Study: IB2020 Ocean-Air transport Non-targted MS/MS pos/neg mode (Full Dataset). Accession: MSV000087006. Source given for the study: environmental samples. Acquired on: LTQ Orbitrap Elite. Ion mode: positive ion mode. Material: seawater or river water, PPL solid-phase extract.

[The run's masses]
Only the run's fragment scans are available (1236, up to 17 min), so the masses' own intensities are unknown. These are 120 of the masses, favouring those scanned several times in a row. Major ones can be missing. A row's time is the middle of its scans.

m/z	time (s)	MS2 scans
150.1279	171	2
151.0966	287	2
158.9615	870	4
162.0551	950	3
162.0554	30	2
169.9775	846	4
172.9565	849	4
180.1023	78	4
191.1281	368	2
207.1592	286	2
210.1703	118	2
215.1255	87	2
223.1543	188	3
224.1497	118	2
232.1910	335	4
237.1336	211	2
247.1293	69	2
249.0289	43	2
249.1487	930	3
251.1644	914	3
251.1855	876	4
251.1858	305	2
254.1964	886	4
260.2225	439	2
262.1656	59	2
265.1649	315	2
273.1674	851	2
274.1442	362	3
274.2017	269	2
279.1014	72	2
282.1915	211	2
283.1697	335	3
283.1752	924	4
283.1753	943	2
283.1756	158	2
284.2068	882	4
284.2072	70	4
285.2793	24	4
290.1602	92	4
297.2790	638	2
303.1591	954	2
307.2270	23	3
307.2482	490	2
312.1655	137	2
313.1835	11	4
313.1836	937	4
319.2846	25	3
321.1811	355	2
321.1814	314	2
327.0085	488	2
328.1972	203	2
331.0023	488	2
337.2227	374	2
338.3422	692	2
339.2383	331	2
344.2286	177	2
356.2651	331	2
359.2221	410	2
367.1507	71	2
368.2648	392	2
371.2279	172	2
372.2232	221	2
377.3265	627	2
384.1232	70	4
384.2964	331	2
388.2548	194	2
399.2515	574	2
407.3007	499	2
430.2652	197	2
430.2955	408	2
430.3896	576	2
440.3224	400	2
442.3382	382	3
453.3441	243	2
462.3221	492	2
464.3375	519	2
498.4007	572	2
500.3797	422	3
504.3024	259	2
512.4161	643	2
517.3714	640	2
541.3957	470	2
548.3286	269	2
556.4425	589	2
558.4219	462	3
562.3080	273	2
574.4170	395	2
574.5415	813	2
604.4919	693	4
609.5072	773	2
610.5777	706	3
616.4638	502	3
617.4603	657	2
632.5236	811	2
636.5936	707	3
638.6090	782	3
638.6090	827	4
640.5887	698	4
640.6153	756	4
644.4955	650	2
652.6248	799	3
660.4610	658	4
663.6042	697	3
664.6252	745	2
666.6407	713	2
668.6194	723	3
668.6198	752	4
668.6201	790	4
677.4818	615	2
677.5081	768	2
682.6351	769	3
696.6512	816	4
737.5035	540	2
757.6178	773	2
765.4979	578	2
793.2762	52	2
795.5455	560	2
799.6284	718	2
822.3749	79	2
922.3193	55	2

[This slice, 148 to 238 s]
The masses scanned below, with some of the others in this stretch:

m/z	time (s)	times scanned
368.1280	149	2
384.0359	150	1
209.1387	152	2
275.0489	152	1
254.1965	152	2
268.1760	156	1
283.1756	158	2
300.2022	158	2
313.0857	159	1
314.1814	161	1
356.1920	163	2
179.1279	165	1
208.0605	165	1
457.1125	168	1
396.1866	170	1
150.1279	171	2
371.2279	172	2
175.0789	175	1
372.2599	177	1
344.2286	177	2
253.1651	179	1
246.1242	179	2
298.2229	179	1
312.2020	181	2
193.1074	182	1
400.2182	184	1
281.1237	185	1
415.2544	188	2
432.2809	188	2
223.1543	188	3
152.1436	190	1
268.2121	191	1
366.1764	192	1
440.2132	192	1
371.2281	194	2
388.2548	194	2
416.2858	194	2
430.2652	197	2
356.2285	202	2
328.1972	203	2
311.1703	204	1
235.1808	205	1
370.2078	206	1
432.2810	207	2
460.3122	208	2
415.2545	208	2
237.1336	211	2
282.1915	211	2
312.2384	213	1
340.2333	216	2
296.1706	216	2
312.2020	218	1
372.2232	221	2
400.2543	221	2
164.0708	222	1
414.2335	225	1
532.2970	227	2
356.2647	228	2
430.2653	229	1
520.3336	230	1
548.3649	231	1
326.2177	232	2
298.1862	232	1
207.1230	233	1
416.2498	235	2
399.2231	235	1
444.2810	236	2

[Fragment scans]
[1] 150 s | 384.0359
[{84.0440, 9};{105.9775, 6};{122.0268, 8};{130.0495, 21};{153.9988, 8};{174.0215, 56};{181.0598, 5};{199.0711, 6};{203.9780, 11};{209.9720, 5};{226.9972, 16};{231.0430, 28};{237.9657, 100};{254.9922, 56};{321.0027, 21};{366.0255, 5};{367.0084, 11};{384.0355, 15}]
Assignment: Tentative composition C11H18N3O6S3+.
Peak assignments: 84.0440 C4H6NO+; 122.0268 C3H8NO2S+; 130.0495 C5H8NO3+; 153.9988 C3H8NO2S2+; 174.0215 C6H8NO3S+; 181.0598 C8H9N2O3+; 199.0711 C8H11N2O4+; 203.9780 C6H6NO3S2+; 226.9972 C5H11N2O2S3+; 231.0430 C8H11N2O4S+; 237.9657 C6H8NO3S3+; 254.9922 C6H11N2O3S3+; 321.0027 C10H13N2O4S3+ (CH5NO2 lost); 367.0084 C11H15N2O6S3+ (NH3 lost); 384.0355 C11H18N3O6S3+ precursor
Chance of each structure for C11H19N3O7S3 [M+H-H2O]+: NC(CCC(=O)NC(CSSSCC(N)C(=O)O)C(=O)O)C(=O)O (in silico) (9%); NC(CSSSCC(N)C(=O)NC(CCC(=O)O)C(=O)O)C(=O)O (in silico) (8%); other (83%)

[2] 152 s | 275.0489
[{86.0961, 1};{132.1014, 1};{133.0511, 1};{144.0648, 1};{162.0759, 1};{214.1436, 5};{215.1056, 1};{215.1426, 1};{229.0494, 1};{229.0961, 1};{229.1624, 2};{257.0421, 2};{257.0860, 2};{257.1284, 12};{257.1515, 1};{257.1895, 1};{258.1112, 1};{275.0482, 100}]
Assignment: Tentative composition C13H11N2O3S+. This scan alone may not settle the call.

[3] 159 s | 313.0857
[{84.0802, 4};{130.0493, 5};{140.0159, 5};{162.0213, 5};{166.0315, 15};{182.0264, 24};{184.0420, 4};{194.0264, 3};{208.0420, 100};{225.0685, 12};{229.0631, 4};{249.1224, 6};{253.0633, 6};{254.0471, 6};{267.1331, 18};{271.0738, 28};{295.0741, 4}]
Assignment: [M+H]+ of C13H16N2O5S, probably Acetaminophen mercapturate, CC(=O)Nc1ccc(O)c(SCC(NC(C)=O)C(=O)O)c1. Likely class: Carboxylic acids and derivatives.
Peak assignments: 130.0493 C5H8NO3+ from *CC(NC(C)=O)C(=O)O; 140.0159 C6H6NOS+; 162.0213 C5H8NO3S+ from *SCC(NC(C)=O)C(=O)O; 166.0315 C8H8NOS+; 182.0264 C8H8NO2S+ from *Sc1cc(NC(C)=O)ccc1O; 184.0420 C8H10NO2S+ from *Sc1cc(NC(C)=O)ccc1O; 208.0420 C10H10NO2S+; 225.0685 C10H13N2O2S+ (C3H4O3 lost); 249.1224 C13H17N2O3+ (O2S lost); 253.0633 C11H13N2O3S+ (C2H4O2 lost); 254.0471 C11H12NO4S+ (C2H5NO lost); 271.0738 C11H15N2O4S+ (C2H2O lost)
Chance of each structure for C13H16N2O5S [M+H]+: Acetaminophen mercapturate, CC(=O)Nc1ccc(O)c(SCC(NC(C)=O)C(=O)O)c1 (72%); CC(=O)Nc1ccc(O)cc1SCC(NC(C)=O)C(=O)O (4%); other (24%)

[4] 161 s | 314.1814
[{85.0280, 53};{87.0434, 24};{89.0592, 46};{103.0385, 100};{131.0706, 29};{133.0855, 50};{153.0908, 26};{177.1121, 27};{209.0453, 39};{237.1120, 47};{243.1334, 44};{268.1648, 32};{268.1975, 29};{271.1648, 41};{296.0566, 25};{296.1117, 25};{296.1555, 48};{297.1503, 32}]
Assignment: Tentative composition C12H28NO8+.

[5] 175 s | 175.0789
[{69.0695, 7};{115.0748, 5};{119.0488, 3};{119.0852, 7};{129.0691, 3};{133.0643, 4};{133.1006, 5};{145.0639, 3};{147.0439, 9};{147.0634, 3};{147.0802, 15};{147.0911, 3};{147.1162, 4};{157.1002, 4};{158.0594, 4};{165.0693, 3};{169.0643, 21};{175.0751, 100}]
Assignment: Small ions: 115.0748 C6H11O2+, 69.0695 C5H9+.

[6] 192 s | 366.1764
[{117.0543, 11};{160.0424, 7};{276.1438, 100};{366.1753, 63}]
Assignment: Ion C15H28NO9+, likely [M+H]+ of C15H27NO9; structure open.
Peak assignments: 117.0543 C5H9O3+; 276.1438 C12H22NO6+ (C3H6O3 lost); 366.1753 C15H28NO9+ precursor

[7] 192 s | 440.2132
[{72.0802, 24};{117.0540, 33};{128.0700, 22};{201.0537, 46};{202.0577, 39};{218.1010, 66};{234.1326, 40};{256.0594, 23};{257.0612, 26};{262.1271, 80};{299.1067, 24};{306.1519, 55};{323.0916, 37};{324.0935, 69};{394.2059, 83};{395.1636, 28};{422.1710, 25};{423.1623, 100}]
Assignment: Composition C18H34NO11+; not identified further. This scan alone may not settle the call.

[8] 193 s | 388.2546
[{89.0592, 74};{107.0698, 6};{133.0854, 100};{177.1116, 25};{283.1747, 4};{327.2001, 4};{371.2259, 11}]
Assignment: Octaethylene glycol, OCCOCCOCCOCCOCCOCCOCCOCCO; C16H34O9, [M+NH4]+. No standard was run. Likely class: Organooxygen compounds.
Peak assignments: 89.0592 C4H9O2+ from *CCOCCO; 107.0698 C4H11O3+ from *OCCOCCO; 133.0854 C6H13O3+ from *CCOCCOCCO; 177.1116 C8H17O4+ from *CCOCCOCCOCCO; 371.2259 C16H35O9+ (NH3 lost)
Chance of each structure for C16H34O9 [M+NH4]+: Octaethylene glycol, OCCOCCOCCOCCOCCOCCOCCOCCO (90%); other (10%)

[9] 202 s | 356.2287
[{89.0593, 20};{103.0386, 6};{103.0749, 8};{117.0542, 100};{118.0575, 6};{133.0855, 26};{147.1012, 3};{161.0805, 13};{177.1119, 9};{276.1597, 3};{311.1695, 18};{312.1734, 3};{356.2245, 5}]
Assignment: Ion C15H34NO8+, likely [M+NH4]+ of C15H30O8; structure open.
Peak assignments: 89.0593 C4H9O2+; 103.0386 C4H7O3+; 103.0749 C5H11O2+; 117.0542 C5H9O3+; 133.0855 C6H13O3+; 161.0805 C7H13O4+; 177.1119 C8H17O4+; 311.1695 C13H27O8+ (C2H7N lost); 356.2245 C15H34NO8+ precursor

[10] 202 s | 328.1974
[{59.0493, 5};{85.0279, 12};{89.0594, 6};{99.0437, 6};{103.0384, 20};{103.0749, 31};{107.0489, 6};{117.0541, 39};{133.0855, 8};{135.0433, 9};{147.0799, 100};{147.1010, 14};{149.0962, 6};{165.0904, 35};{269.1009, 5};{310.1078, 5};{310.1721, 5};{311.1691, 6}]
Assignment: Ion C13H30NO8+, likely [M+NH4]+ of C13H26O8; structure open.
Peak assignments: 59.0493 C3H7O+; 85.0279 C4H5O2+; 89.0594 C4H9O2+; 99.0437 C5H7O2+; 103.0384 C4H7O3+; 103.0749 C5H11O2+; 107.0489 C7H7O+; 117.0541 C5H9O3+; 133.0855 C6H13O3+; 135.0433 C8H7O2+; 147.0799 C10H11O+; 147.1010 C7H15O3+; 149.0962 C10H13O+; 165.0904 C10H13O2+; 311.1691 C13H27O8+ (NH3 lost)

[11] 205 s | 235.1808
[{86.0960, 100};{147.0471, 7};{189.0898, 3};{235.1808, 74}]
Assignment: Ion C14H23N2O+, likely [M+H]+ of C14H22N2O; structure open. This scan alone may not settle the call.
Peak assignments: 86.0960 C5H12N+; 235.1808 C14H23N2O+ precursor

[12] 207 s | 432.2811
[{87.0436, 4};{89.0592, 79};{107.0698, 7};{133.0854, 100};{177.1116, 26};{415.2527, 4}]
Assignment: [M+NH4]+ of C18H38O10, probably Nonaethylene glycol, OCCOCCOCCOCCOCCOCCOCCOCCOCCO. Likely class: Organooxygen compounds.
Peak assignments: 87.0436 C4H7O2+; 89.0592 C4H9O2+ from *CCOCCO; 107.0698 C4H11O3+ from *OCCOCCO; 133.0854 C6H13O3+ from *CCOCCOCCO; 177.1116 C8H17O4+ from *CCOCCOCCOCCO; 415.2527 C18H39O10+ (NH3 lost)
Chance of each structure for C18H38O10 [M+NH4]+: Nonaethylene glycol, OCCOCCOCCOCCOCCOCCOCCOCCOCCO (88%); other (12%)

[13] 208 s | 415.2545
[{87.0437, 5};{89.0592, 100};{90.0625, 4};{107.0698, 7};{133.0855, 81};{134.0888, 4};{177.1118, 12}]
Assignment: Comes out with scan 12, and the two masses fit one molecule, C18H38O10, as [M+NH4]+ there and [M+H]+ here. C18H38O10, [M+H]+: Nonaethylene glycol or an isomer (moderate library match). OCCOCCOCCOCCOCCOCCOCCOCCOCCO. Belongs to Organooxygen compounds.
Peak assignments: 87.0437 C4H7O2+; 89.0592 C4H9O2+; 107.0698 C4H11O3+; 133.0855 C6H13O3+; 177.1118 C8H17O4+

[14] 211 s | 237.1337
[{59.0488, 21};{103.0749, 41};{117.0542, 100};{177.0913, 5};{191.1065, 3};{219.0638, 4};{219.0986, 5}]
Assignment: Ion C10H21O6+, likely [M+H]+ of C10H20O6; structure open. Likely class: Carboxylic acids and derivatives.
Peak assignments: 59.0488 C3H7O+; 103.0749 C5H11O2+; 117.0542 C5H9O3+
Chance of each structure for C10H20O6 [M+H]+: methyl 2-[2-[2-(2-methoxyethoxy)ethoxy]ethoxy]acetate, COCCOCCOCCOCC(=O)OC (39%); 2-[2-(2-methoxyethoxy)ethoxy]ethyl 2-methoxyacetate, COCCOCCOCCOC(=O)COC (24%); other (37%)

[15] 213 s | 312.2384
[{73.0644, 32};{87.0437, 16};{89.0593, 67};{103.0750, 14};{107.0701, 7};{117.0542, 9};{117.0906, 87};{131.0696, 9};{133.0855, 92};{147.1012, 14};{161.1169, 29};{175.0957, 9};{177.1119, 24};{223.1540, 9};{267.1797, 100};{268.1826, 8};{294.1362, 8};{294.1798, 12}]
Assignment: Ion C14H34NO6+, likely [M+NH4]+ of C14H30O6; structure open. Likely class: Organooxygen compounds.
Peak assignments: 73.0644 C4H9O+; 87.0437 C4H7O2+; 89.0593 C4H9O2+; 103.0750 C5H11O2+; 107.0701 C4H11O3+; 117.0542 C5H9O3+; 117.0906 C6H13O2+; 131.0696 C6H11O3+; 133.0855 C6H13O3+; 147.1012 C7H15O3+; 161.1169 C8H17O3+; 223.1540 C10H23O5+ (C4H11NO lost); 267.1797 C12H27O6+ (C2H7N lost)

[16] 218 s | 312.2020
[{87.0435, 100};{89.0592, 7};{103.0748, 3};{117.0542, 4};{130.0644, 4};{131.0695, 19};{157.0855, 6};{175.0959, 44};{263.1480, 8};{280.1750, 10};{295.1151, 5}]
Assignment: Ion C13H30NO7+, likely [M+NH4]+ of C13H26O7; structure open. Likely class: Organooxygen compounds.
Peak assignments: 87.0435 C4H7O2+; 89.0592 C4H9O2+; 131.0695 C6H11O3+; 157.0855 C8H13O3+; 263.1480 C12H23O6+; 280.1750 C12H26NO6+ (CH4O lost)
Chance of each structure for C13H26O7 [M+NH4]+: COCCOCCOCCOCCOCCOC(C)=O (18%); 2-methoxy-1,4,7,10,13,16-hexaoxacyclooctadecane, COC1COCCOCCOCCOCCOCCO1 (7%); COCCOCCOCCOCCOCCOCC=O (3%); other (72%)

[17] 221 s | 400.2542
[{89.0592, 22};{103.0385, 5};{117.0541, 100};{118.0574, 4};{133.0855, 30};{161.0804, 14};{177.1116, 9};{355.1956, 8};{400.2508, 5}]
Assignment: Ion C17H38NO9+, likely [M+NH4]+ of C17H34O9; structure open. Likely class: Carboxylic acids and derivatives.
Peak assignments: 89.0592 C4H9O2+; 103.0385 C4H7O3+; 117.0541 C5H9O3+; 133.0855 C6H13O3+; 161.0804 C7H13O4+; 177.1116 C8H17O4+; 355.1956 C15H31O9+ (C2H7N lost); 400.2508 C17H38NO9+ precursor
Chance of each structure for C17H34O9 [M+NH4]+: CCOCCOCCOCCOCCOCCOCCOCC(=O)OC (50%); CCOC(=O)CCOCCOCCOCCOCCOCCOCCO (14%); other (36%)

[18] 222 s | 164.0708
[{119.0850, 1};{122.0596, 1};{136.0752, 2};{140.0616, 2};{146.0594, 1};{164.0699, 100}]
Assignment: Ion C9H10NO2+, likely [M+H]+ of C9H9NO2; structure open.

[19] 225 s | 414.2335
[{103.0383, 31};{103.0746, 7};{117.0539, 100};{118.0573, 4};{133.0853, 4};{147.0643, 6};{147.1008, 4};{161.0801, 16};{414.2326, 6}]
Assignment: Ion C17H36NO10+, likely [M+NH4]+ of C17H32O10; structure open. Likely class: Carboxylic acids and derivatives.
Peak assignments: 103.0383 C4H7O3+; 103.0746 C5H11O2+; 117.0539 C5H9O3+; 147.0643 C6H11O4+; 161.0801 C7H13O4+; 414.2326 C17H36NO10+ precursor
Chance of each structure for C17H32O10 [M+NH4]+: COC(=O)CCOCCOCCOCCOCCOCCOCC(=O)OC (19%); COC(=O)CCOCCOCCOCCOCCOCCOCCC(=O)O (9%); CCOC(=O)COCCOCCOCCOCCOCCOCC(=O)OC (in silico) (8%); other (64%)

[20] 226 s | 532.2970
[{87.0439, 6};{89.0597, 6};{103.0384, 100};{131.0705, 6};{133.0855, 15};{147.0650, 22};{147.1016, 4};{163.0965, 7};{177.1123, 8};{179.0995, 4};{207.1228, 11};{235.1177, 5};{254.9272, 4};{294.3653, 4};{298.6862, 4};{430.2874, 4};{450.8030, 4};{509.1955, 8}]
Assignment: Ion C22H46NO13+, likely [M+NH4]+ of C22H42O13; structure open. Likely class: Carboxylic acids and derivatives.
Peak assignments: 87.0439 C4H7O2+; 89.0597 C4H9O2+; 103.0384 C4H7O3+; 131.0705 C6H11O3+; 133.0855 C6H13O3+; 147.0650 C6H11O4+; 163.0965 C7H15O4+; 177.1123 C8H17O4+; 207.1228 C9H19O5+; 235.1177 C10H19O6+
Chance of each structure for C22H42O13 [M+NH4]+: COC(=O)CCOCCOCCOCCOCCOCCOCCOCCOCCOCC(=O)O (21%); O=CCOCCOCCOCCOCCOCCOCCOCCOCCOCCOCC(=O)O (18%); COC(=O)COCCOCCOCCOCCOCCOCCOCCOCCOCC(=O)OC (6%); CC(=O)OCCOCCOCCOCCOCCOCCOCCOCCOCCOCC(=O)O (6%); other (49%)

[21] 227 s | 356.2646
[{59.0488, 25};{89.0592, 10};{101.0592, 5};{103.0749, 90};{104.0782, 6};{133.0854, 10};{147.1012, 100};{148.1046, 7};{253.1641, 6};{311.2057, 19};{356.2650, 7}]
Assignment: Ion C16H38NO7+, likely [M+NH4]+ of C16H34O7; structure open. Likely class: Organooxygen compounds.
Peak assignments: 59.0488 C3H7O+; 89.0592 C4H9O2+; 101.0592 C5H9O2+; 103.0749 C5H11O2+; 133.0854 C6H13O3+; 147.1012 C7H15O3+; 253.1641 C11H25O6+; 311.2057 C14H31O7+ (C2H7N lost); 356.2650 C16H38NO7+ precursor
Chance of each structure for C16H34O7 [M+NH4]+: CCCOCCOCCOCCOCCOCCOCCOC (8%); COCCOCCOCCOCCOCCOCCOC(C)C (6%); other (86%)

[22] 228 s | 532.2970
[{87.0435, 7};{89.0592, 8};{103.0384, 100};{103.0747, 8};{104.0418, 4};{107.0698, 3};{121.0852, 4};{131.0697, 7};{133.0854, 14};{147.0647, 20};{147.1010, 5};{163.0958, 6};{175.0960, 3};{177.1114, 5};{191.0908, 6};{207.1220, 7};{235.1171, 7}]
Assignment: Ion C22H46NO13+, likely [M+NH4]+ of C22H42O13; structure open. Likely class: Carboxylic acids and derivatives.
Peak assignments: 87.0435 C4H7O2+; 89.0592 C4H9O2+; 103.0384 C4H7O3+; 103.0747 C5H11O2+; 131.0697 C6H11O3+; 133.0854 C6H13O3+; 147.0647 C6H11O4+; 147.1010 C7H15O3+; 163.0958 C7H15O4+; 177.1114 C8H17O4+; 191.0908 C8H15O5+; 207.1220 C9H19O5+; 235.1171 C10H19O6+
Chance of each structure for C22H42O13 [M+NH4]+: COC(=O)CCOCCOCCOCCOCCOCCOCCOCCOCCOCC(=O)O (21%); O=CCOCCOCCOCCOCCOCCOCCOCCOCCOCCOCC(=O)O (18%); COC(=O)COCCOCCOCCOCCOCCOCCOCCOCCOCC(=O)OC (6%); CC(=O)OCCOCCOCCOCCOCCOCCOCCOCCOCCOCC(=O)O (6%); other (49%)

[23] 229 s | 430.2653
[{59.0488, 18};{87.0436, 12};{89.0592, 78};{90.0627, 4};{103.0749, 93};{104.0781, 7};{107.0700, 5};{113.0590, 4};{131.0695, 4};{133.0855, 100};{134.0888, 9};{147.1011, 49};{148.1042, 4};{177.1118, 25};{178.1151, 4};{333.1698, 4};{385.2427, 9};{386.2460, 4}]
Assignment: Ion C18H40NO10+, likely [M+NH4]+ of C18H36O10; structure open.
Peak assignments: 59.0488 C3H7O+; 87.0436 C4H7O2+; 89.0592 C4H9O2+; 103.0749 C5H11O2+; 107.0700 C4H11O3+; 131.0695 C6H11O3+; 133.0855 C6H13O3+; 147.1011 C7H15O3+; 177.1118 C8H17O4+; 385.2427 C17H37O9+ (CH3NO lost)
Chance of each structure for C18H36O10 [M+NH4]+: COCCOCCOCCOCCOCCOCCOCCOCCOC=O (8%); COCCOCCOCCOCCOCCOCCOCCOCCC(=O)O (6%); other (86%)

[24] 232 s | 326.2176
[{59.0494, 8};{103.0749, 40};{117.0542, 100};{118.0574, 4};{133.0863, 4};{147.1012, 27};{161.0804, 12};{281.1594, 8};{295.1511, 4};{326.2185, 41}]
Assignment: Ion C14H32NO7+, likely [M+NH4]+ of C14H28O7; structure open.
Peak assignments: 59.0494 C3H7O+; 103.0749 C5H11O2+; 117.0542 C5H9O3+; 147.1012 C7H15O3+; 161.0804 C7H13O4+; 281.1594 C12H25O7+ (C2H7N lost); 326.2185 C14H32NO7+ precursor
Chance of each structure for C14H28O7 [M+NH4]+: CCOC(=O)CCOCCOCCOCCOCCOC (32%); other (68%)

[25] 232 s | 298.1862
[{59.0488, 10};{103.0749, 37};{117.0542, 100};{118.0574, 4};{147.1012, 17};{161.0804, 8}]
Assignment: Ion C12H28NO7+, likely [M+NH4]+ of C12H24O7; structure open. Likely class: Carboxylic acids and derivatives.
Peak assignments: 59.0488 C3H7O+; 103.0749 C5H11O2+; 117.0542 C5H9O3+; 147.1012 C7H15O3+; 161.0804 C7H13O4+
Chance of each structure for C12H24O7 [M+NH4]+: COCCOCCOCCOCCOCC(=O)OC (43%); COCCOCCOCCOCCOC(=O)COC (25%); other (32%)

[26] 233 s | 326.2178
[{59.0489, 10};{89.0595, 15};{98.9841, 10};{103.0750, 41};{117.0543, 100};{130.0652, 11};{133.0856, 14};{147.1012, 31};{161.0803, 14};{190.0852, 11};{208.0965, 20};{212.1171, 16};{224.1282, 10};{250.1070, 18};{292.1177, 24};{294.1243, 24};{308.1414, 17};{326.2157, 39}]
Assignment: Ion C14H32NO7+, likely [M+NH4]+ of C14H28O7; structure open.
Peak assignments: 59.0489 C3H7O+; 89.0595 C4H9O2+; 103.0750 C5H11O2+; 117.0543 C5H9O3+; 133.0856 C6H13O3+; 147.1012 C7H15O3+; 161.0803 C7H13O4+; 224.1282 C12H18NO3+; 326.2157 C14H32NO7+ precursor
Chance of each structure for C14H28O7 [M+NH4]+: CCOC(=O)CCOCCOCCOCCOCCOC (22%); other (78%)

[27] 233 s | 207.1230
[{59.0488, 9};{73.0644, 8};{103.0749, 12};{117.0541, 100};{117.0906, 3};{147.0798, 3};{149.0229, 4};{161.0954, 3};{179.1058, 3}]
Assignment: Ion C9H19O5+, likely [M+H]+ of C9H18O5; structure open.
Peak assignments: 59.0488 C3H7O+; 73.0644 C4H9O+; 103.0749 C5H11O2+; 117.0541 C5H9O3+ (C4H10O2 lost)
Chance of each structure for C9H18O5 [M+H]+: methyl 2-[2-(2-ethoxyethoxy)ethoxy]acetate, CCOCCOCCOCC(=O)OC (10%); other (90%)

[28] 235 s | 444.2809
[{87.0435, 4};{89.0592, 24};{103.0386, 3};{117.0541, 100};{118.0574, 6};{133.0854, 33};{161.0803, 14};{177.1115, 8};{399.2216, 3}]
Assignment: Ion C19H42NO10+, likely [M+NH4]+ of C19H38O10; structure open. Likely class: Carboxylic acids and derivatives.
Peak assignments: 89.0592 C4H9O2+; 117.0541 C5H9O3+; 133.0854 C6H13O3+; 161.0803 C7H13O4+; 177.1115 C8H17O4+

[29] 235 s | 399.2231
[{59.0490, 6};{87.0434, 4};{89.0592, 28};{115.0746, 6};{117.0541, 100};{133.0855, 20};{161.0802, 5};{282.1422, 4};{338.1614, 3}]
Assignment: [M+H]+ of C17H34O10; best candidate, uncertain: COC(=O)COCCOCCOCCOCCOCCOCCOCCO. Likely class: Carboxylic acids and derivatives.
Peak assignments: 59.0490 C3H7O+; 87.0434 C4H7O2+; 89.0592 C4H9O2+; 115.0746 C6H11O2+; 117.0541 C5H9O3+; 133.0855 C6H13O3+; 161.0802 C7H13O4+
Chance of each structure for C17H34O10 [M+H]+: COC(=O)COCCOCCOCCOCCOCCOCCOCCO (59%); O=C(O)CCOCCOCCOCCOCCOCCOCCOCCO (5%); other (36%)

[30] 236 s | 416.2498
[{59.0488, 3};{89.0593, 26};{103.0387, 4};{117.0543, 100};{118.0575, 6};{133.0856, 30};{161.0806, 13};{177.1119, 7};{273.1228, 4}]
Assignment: Comes out with scan 29, and the two masses fit one molecule, C17H34O10, as [M+H]+ there and [M+NH4]+ here. [M+NH4]+ of C17H34O10, probably COC(=O)COCCOCCOCCOCCOCCOCCOCCO. Likely class: Carboxylic acids and derivatives.
Peak assignments: 89.0593 C4H9O2+ from *CCOCCO; 117.0543 C5H9O3+; 133.0856 C6H13O3+ from *CCOCCOCCO; 161.0806 C7H13O4+; 177.1119 C8H17O4+ from *CCOCCOCCOCCO
Chance of each structure for C17H34O10 [M+NH4]+: COC(=O)COCCOCCOCCOCCOCCOCCOCCO (70%); O=C(O)CCOCCOCCOCCOCCOCCOCCOCCO (4%); other (26%)

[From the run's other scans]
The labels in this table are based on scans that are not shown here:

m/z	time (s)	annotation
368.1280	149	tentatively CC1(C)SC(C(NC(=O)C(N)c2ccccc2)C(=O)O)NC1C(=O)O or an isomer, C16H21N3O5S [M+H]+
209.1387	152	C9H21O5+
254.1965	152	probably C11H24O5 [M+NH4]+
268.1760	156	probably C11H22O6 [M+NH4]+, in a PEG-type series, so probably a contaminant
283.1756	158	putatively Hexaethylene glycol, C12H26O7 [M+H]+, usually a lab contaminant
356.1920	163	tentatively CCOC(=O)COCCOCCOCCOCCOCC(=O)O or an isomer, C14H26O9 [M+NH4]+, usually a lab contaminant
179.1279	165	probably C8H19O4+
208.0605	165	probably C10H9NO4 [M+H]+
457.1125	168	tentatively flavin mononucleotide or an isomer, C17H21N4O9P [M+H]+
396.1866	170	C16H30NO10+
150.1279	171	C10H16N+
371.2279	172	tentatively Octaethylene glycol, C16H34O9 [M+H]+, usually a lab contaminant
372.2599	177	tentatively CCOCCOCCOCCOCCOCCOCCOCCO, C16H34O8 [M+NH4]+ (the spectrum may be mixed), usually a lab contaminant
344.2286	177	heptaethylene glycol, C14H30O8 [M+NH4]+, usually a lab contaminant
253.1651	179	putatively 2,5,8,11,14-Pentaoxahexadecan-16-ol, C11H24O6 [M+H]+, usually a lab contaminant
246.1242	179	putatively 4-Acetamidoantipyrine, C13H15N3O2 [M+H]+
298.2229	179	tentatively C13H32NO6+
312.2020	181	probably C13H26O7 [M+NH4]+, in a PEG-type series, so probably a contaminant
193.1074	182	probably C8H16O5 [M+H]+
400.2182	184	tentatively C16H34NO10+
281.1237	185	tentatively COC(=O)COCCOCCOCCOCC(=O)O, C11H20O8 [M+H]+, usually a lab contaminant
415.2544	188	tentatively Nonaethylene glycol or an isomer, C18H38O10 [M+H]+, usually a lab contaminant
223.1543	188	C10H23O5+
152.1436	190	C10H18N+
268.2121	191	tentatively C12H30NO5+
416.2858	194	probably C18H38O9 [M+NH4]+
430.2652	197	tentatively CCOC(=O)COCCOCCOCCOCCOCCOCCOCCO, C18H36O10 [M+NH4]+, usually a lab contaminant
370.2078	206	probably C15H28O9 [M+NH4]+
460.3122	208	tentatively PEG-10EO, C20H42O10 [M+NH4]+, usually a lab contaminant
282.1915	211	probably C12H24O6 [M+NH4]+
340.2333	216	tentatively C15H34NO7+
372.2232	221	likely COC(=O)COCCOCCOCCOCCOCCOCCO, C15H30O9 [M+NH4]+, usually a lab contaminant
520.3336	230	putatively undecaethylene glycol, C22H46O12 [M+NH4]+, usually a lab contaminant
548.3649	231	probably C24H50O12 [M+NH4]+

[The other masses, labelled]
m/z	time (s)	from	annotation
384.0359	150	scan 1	tentatively C11H18N3O6S3+
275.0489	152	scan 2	tentatively C13H11N2O3S+
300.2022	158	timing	probably [M+NH4]+ of the molecule that gives 283.1756 (putatively Hexaethylene glycol), usually a lab contaminant
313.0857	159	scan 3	likely Acetaminophen mercapturate, C13H16N2O5S [M+H]+
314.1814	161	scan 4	tentatively C12H28NO8+
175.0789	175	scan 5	unlabelled
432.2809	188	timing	probably [M+NH4]+ of the molecule that gives 415.2544 (tentatively Nonaethylene glycol or an isomer), usually a lab contaminant
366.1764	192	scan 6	probably C15H27NO9 [M+H]+
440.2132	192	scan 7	probably C18H34NO11+
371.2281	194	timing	probably [M+H]+ of the molecule that gives 388.2548 (Octaethylene glycol), usually a lab contaminant
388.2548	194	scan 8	Octaethylene glycol, C16H34O9 [M+NH4]+, usually a lab contaminant
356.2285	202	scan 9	probably C15H30O8 [M+NH4]+, in a PEG-type series, so probably a contaminant
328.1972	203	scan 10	probably C13H26O8 [M+NH4]+, in a PEG-type series, so probably a contaminant
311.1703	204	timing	probably [M+H]+ of the molecule that gives 328.1972 (C13H26O8), in a PEG-type series, so probably a contaminant
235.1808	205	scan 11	probably C14H22N2O [M+H]+
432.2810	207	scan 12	likely Nonaethylene glycol, C18H38O10 [M+NH4]+, usually a lab contaminant
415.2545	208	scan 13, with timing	probably [M+H]+ of the molecule that gives 432.2810 (likely Nonaethylene glycol), usually a lab contaminant
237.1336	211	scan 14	probably C10H20O6 [M+H]+
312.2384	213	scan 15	probably C14H30O6 [M+NH4]+
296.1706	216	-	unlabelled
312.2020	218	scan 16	probably C13H26O7 [M+NH4]+, in a PEG-type series, so probably a contaminant
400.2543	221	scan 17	probably C17H34O9 [M+NH4]+, in a PEG-type series, so probably a contaminant
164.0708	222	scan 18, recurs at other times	probably C9H9NO2 [M+H]+ (perhaps background, or a peak's tail)
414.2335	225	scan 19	probably C17H32O10 [M+NH4]+
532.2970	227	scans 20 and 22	probably C22H42O13 [M+NH4]+
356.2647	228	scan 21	probably C16H34O7 [M+NH4]+
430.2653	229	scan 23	probably C18H36O10 [M+NH4]+
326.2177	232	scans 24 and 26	probably C14H28O7 [M+NH4]+
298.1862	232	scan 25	probably C12H24O7 [M+NH4]+
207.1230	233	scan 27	probably C9H18O5 [M+H]+
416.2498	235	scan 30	likely COC(=O)COCCOCCOCCOCCOCCOCCOCCO, C17H34O10 [M+NH4]+, usually a lab contaminant
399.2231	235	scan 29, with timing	probably [M+H]+ of the molecule that gives 416.2498 (likely COC(=O)COCCOCCOCCOCCOCCOCCOCCO), usually a lab contaminant
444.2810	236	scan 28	probably C19H38O10 [M+NH4]+, in a PEG-type series, so probably a contaminant

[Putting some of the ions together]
- At 158 s, 2 masses probably come from one molecule, putatively Hexaethylene glycol (C12H26O7), usually a lab contaminant: 283.1756 [M+H]+ and 300.2022 [M+NH4]+.
- At 188 s, 2 masses probably come from one molecule, tentatively Nonaethylene glycol or an isomer (C18H38O10), usually a lab contaminant: 415.2544 [M+H]+ and 432.2809 [M+NH4]+.
- At 194 s, 2 masses probably come from one molecule, Octaethylene glycol (C16H34O9), usually a lab contaminant: 388.2548 [M+NH4]+ and 371.2281 [M+H]+.
- At 203 s, 2 masses probably come from one molecule, C13H26O8, in a PEG-type series, so probably a contaminant: 328.1972 [M+NH4]+ and 311.1703 [M+H]+.
- At 207 s, 2 masses probably come from one molecule, likely Nonaethylene glycol (C18H38O10), usually a lab contaminant: 432.2810 [M+NH4]+ and 415.2545 [M+H]+.
- At 235 s, 2 masses probably come from one molecule, likely COC(=O)COCCOCCOCCOCCOCCOCCOCCO (C17H34O10), usually a lab contaminant: 416.2498 [M+NH4]+ and 399.2231 [M+H]+.